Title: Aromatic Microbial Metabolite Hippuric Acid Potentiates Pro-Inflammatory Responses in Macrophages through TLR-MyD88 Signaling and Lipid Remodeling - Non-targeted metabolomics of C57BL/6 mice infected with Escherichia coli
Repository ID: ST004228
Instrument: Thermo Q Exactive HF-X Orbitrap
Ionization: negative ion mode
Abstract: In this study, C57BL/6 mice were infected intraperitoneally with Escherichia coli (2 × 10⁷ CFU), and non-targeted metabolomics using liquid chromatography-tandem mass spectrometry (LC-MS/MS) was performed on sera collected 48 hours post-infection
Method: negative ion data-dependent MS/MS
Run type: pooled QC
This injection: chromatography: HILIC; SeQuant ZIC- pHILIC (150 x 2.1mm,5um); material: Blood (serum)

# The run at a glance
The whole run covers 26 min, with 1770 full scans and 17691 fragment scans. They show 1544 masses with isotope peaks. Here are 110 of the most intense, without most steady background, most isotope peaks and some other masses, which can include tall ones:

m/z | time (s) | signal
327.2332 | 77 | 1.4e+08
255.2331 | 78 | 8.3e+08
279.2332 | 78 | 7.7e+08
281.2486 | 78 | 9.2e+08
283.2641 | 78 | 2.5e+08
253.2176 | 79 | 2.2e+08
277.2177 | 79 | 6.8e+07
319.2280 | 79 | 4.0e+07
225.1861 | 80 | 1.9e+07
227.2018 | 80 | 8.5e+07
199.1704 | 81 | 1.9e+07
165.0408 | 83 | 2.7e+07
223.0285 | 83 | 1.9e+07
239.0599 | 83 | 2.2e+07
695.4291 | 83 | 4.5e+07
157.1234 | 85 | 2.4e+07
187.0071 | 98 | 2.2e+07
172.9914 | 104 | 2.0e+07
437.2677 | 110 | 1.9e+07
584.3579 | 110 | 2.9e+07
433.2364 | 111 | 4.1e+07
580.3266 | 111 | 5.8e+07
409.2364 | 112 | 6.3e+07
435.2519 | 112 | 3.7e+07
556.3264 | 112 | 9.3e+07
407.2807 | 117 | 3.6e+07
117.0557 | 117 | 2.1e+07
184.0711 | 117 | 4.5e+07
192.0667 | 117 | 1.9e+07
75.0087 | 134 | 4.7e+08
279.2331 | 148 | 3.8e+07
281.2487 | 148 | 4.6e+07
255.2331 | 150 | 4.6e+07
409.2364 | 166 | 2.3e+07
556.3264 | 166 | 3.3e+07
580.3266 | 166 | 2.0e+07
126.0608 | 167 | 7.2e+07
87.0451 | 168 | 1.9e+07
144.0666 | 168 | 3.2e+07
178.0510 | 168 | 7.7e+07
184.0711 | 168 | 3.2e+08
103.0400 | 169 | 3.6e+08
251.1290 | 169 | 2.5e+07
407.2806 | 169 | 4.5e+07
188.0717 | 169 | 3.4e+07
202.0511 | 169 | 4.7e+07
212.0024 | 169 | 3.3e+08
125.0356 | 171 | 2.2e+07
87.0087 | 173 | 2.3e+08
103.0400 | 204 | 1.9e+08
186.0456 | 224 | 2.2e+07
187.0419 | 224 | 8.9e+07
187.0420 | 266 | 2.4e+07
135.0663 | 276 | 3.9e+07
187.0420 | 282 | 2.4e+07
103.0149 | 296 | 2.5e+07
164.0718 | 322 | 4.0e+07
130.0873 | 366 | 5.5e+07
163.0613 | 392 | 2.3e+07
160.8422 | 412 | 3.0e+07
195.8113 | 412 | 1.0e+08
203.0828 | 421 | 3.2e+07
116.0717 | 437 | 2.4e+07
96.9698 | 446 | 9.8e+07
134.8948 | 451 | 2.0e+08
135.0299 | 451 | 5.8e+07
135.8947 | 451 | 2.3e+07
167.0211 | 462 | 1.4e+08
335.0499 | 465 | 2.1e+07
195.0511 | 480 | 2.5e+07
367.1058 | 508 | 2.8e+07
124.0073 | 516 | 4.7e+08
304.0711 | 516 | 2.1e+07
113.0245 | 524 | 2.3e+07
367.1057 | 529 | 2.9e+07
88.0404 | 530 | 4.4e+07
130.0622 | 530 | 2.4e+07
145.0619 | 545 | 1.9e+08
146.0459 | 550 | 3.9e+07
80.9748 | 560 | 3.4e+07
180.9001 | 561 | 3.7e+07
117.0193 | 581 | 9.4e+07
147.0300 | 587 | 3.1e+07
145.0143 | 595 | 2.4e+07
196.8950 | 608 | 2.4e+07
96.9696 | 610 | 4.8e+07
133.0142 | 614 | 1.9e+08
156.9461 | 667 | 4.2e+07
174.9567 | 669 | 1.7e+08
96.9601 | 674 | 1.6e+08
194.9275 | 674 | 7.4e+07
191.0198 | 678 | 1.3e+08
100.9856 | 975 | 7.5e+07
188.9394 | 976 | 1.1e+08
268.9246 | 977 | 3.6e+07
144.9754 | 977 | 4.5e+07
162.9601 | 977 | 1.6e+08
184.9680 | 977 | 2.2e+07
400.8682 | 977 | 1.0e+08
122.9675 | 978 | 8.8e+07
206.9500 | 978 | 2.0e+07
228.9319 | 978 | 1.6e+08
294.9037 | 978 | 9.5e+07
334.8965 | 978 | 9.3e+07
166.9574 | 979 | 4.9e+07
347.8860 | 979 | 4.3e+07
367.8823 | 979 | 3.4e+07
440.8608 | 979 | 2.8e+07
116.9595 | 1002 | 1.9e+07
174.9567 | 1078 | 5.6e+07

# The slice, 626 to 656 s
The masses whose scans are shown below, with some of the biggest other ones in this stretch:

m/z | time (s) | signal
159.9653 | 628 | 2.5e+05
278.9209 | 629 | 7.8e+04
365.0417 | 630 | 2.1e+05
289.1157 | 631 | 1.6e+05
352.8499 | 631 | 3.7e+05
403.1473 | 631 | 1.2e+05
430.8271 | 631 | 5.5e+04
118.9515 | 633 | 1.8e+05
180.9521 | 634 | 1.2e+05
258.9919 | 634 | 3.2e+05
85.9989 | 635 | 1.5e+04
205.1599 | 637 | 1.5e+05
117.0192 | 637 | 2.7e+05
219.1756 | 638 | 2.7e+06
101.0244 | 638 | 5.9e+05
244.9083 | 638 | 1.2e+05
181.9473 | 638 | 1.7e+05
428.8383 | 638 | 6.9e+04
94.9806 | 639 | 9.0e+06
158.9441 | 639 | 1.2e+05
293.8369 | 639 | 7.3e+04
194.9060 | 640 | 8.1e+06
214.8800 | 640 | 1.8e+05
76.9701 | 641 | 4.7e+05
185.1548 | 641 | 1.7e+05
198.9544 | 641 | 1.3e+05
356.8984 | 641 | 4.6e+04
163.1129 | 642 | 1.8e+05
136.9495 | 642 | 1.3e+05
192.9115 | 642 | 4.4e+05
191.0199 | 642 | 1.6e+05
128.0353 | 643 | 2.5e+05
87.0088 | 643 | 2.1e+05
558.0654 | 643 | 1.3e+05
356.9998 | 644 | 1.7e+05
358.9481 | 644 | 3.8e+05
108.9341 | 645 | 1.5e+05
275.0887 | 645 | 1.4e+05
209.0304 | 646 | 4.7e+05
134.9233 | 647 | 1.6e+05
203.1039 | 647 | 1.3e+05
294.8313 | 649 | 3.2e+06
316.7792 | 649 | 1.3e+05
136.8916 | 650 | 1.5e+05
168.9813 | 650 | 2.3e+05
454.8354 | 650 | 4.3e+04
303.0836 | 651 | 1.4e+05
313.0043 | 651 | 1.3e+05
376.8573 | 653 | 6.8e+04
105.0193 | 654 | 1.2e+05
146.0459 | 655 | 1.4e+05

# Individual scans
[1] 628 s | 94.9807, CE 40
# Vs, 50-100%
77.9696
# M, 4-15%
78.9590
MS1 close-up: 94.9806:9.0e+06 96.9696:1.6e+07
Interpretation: Likely inorganic or metal-containing ion. (p = 0.65)

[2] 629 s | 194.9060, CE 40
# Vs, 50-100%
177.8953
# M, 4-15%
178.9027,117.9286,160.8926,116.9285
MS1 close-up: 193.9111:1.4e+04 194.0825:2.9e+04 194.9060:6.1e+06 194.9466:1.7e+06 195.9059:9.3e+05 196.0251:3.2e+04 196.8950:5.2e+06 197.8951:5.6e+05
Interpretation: Likely inorganic or metal-containing ion. (p = 0.80)

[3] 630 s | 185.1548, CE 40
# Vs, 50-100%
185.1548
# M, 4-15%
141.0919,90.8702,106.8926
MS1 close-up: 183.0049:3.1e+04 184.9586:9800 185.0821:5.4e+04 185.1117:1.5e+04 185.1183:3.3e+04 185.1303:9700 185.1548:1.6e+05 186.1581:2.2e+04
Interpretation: Likely formula C11H22O2 ([M-H]-, ion C11H21O2-). (p = 0.79).
Annotated peaks:
- 185.1548 precursor
- 141.0919 C8H13O2-

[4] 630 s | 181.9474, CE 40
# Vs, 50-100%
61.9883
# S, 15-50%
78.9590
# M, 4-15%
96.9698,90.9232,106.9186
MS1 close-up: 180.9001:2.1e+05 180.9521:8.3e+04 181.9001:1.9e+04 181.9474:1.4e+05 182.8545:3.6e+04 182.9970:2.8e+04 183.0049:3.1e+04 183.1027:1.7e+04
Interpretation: Likely inorganic or metal-containing ion. (p = 0.80)

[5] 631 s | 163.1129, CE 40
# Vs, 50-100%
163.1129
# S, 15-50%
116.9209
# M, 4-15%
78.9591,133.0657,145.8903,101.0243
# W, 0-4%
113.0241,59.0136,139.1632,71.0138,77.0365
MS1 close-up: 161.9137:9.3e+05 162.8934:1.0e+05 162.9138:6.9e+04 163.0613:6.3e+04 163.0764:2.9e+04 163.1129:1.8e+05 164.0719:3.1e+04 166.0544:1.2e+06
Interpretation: Ion formula probably C11H15O-. The spectrum may be mixed.

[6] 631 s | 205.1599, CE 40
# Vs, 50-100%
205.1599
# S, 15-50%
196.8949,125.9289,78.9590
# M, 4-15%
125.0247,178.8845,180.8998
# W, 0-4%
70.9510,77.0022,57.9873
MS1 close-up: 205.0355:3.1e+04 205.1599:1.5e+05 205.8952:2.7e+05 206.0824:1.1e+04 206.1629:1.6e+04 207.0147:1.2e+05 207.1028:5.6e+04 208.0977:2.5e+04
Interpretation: Ion formula probably C14H21O-. This spectrum alone may not be enough to confirm it.

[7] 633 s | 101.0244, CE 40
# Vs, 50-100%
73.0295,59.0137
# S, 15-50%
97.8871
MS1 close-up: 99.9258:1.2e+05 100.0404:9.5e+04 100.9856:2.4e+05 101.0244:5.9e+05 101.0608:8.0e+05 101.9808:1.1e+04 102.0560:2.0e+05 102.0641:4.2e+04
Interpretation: Ion formula C4H5O3-; adduct and structure open. (p = 0.99).
Annotated peaks:
- 73.0295 C3H5O2-
- 59.0137 C2H3O2-

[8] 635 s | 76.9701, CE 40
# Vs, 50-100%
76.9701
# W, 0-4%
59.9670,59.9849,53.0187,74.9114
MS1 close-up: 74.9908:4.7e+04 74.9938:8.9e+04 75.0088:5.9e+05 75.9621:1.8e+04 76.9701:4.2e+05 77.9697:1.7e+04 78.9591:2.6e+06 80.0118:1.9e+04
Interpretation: Likely inorganic or metal-containing ion. (p = 0.65)

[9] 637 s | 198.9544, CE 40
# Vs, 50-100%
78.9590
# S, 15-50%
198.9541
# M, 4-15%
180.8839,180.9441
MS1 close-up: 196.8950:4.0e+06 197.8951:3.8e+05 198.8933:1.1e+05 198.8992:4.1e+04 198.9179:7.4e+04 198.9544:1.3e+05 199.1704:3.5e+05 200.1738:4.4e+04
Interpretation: Likely inorganic or metal-containing ion. (p = 0.65) The spectrum may be mixed.

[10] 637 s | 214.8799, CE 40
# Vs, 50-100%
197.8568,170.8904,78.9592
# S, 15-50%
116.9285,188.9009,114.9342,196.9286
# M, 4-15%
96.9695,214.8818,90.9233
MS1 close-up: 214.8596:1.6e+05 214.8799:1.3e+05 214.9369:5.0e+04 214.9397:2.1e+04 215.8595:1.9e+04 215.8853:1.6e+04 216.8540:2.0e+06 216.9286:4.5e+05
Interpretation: Likely inorganic or metal-containing ion. (p = 0.80) The spectrum may be mixed.

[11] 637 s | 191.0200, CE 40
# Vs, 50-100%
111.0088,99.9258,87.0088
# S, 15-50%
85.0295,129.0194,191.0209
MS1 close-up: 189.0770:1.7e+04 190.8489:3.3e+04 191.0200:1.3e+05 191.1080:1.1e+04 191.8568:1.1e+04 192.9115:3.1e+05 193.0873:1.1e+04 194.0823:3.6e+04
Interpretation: Ion formula C6H7O7-; adduct and structure open. (p = 1.00).
Annotated peaks:
- 191.0209 precursor
- 129.0194 C5H5O4-
- 111.0088 C5H3O3-
- 87.0088 C3H3O3-
- 85.0295 C4H5O2-

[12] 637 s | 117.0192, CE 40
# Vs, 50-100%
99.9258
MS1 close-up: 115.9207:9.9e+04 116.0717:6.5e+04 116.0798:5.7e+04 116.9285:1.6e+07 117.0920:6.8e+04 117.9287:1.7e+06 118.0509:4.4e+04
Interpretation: Ion formula probably C4H5O4-. Another ion of the same compound would help confirm this. The spectrum may be mixed.

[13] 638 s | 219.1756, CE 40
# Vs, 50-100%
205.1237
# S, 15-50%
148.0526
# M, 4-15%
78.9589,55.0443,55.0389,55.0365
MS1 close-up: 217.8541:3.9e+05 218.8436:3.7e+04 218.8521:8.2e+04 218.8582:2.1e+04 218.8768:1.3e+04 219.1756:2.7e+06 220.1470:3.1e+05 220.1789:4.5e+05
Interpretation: Ion formula probably C15H23O-. Much of the strong signal is not assigned to this ion.

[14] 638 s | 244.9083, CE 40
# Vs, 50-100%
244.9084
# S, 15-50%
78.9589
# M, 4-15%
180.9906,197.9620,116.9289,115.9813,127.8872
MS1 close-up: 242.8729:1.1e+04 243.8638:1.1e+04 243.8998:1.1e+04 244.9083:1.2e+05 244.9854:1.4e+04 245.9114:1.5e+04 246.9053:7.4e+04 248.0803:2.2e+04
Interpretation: Likely inorganic or metal-containing ion. (p = 0.65)

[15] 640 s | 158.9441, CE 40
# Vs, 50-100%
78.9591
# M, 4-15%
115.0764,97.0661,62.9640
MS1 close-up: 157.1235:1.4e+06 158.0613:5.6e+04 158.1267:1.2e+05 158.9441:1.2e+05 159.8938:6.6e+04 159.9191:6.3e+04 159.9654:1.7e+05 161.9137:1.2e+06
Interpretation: Likely inorganic or metal-containing ion. (p = 0.65) The spectrum may be mixed.

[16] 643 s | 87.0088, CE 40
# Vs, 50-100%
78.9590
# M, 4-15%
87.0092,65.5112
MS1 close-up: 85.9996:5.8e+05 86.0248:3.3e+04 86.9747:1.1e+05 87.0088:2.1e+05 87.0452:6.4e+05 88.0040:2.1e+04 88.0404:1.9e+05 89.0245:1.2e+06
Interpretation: Ion formula probably C3H3O3-. Another ion of the same compound would help confirm this. Much of the strong signal is not assigned to this ion. The spectrum may be mixed.

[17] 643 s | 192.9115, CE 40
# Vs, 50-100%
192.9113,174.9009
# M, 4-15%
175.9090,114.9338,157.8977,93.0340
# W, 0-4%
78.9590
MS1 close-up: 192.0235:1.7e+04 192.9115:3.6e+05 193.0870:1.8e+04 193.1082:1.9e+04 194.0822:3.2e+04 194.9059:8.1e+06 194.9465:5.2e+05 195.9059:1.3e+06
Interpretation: Likely inorganic or metal-containing ion. (p = 0.80)

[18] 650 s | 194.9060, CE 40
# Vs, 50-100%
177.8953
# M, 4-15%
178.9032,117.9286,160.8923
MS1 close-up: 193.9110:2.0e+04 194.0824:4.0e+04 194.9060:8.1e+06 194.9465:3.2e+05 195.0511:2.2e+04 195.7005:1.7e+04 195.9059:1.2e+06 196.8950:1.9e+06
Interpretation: Likely inorganic or metal-containing ion. (p = 0.80)

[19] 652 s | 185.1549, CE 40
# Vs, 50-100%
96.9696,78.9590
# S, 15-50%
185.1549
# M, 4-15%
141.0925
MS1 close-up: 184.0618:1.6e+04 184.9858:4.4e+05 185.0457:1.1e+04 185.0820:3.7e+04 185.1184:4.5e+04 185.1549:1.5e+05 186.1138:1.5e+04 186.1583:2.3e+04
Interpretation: Likely formula C11H22O2 ([M-H]-, ion C11H21O2-). Much of the strong signal is not assigned to this ion. The spectrum may be mixed.

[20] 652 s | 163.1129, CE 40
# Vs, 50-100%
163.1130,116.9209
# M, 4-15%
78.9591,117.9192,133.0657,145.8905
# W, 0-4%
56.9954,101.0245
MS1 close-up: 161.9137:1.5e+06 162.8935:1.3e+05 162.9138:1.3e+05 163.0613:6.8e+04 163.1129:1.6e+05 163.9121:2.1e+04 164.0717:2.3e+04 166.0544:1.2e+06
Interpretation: Ion formula probably C11H15O-. The spectrum may be mixed.

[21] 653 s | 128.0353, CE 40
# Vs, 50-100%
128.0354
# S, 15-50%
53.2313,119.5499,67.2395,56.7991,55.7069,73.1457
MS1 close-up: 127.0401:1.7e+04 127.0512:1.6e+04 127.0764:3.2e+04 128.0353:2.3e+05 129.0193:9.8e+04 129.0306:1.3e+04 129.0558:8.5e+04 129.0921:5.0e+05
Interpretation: Ion formula probably C5H6NO3-. Another ion of the same compound would help confirm this. Much of the strong signal is not assigned to this ion.

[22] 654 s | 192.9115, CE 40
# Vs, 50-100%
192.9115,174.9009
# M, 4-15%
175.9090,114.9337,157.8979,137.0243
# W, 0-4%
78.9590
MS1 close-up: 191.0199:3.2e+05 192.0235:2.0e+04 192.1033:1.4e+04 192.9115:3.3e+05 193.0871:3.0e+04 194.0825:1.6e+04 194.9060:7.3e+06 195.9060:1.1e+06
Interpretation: Likely inorganic or metal-containing ion. (p = 0.80)

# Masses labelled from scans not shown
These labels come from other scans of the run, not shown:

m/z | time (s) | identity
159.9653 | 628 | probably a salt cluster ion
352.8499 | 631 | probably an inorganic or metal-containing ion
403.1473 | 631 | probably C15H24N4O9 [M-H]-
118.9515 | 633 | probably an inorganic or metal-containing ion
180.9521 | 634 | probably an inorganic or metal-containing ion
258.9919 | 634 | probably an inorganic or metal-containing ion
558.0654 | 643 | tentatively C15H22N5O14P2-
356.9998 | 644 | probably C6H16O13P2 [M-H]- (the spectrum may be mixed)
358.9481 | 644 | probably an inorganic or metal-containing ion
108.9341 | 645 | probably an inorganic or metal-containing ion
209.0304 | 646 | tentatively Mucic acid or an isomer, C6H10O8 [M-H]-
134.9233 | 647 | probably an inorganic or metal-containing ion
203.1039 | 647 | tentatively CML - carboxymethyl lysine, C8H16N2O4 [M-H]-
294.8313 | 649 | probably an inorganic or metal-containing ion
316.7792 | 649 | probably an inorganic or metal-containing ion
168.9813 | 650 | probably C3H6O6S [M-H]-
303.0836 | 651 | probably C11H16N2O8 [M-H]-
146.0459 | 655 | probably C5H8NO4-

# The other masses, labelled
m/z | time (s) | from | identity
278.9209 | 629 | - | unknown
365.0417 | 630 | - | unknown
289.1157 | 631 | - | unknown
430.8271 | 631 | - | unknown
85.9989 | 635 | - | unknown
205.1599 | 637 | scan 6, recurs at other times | tentatively C14H21O- (perhaps background, or a peak's tail)
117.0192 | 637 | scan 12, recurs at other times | tentatively C4H5O4- (the spectrum may be mixed) (perhaps background, or a peak's tail)
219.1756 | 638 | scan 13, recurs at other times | tentatively C15H23O- (the spectrum may be mixed) (perhaps background, or a peak's tail)
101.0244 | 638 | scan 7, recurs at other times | C4H5O3- (perhaps background, or a peak's tail)
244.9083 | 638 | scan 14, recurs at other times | probably an inorganic or metal-containing ion (perhaps background, or a peak's tail)
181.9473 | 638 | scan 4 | probably an inorganic or metal-containing ion
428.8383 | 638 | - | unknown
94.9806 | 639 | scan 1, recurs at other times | probably an inorganic or metal-containing ion (perhaps background, or a peak's tail)
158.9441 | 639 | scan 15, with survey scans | probably an isotope peak of 156.9461
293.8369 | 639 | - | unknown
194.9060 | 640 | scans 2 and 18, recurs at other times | probably an inorganic or metal-containing ion (perhaps background, or a peak's tail)
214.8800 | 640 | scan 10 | probably an inorganic or metal-containing ion
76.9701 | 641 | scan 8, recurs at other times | probably an inorganic or metal-containing ion (perhaps background, or a peak's tail)
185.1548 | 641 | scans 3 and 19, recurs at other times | probably C11H22O2 [M-H]- (perhaps background, or a peak's tail)
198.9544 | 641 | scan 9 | probably an inorganic or metal-containing ion
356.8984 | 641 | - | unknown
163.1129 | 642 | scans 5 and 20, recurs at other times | tentatively C11H15O- (the spectrum may be mixed) (perhaps background, or a peak's tail)
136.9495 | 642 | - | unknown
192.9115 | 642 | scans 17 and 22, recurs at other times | probably an inorganic or metal-containing ion (perhaps background, or a peak's tail)
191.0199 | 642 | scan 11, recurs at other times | C6H7O7- (perhaps background, or a peak's tail)
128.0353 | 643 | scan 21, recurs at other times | tentatively C5H6NO3- (the spectrum may be mixed) (perhaps background, or a peak's tail)
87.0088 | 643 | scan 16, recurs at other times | tentatively C3H3O3- (the spectrum may be mixed) (perhaps background, or a peak's tail)
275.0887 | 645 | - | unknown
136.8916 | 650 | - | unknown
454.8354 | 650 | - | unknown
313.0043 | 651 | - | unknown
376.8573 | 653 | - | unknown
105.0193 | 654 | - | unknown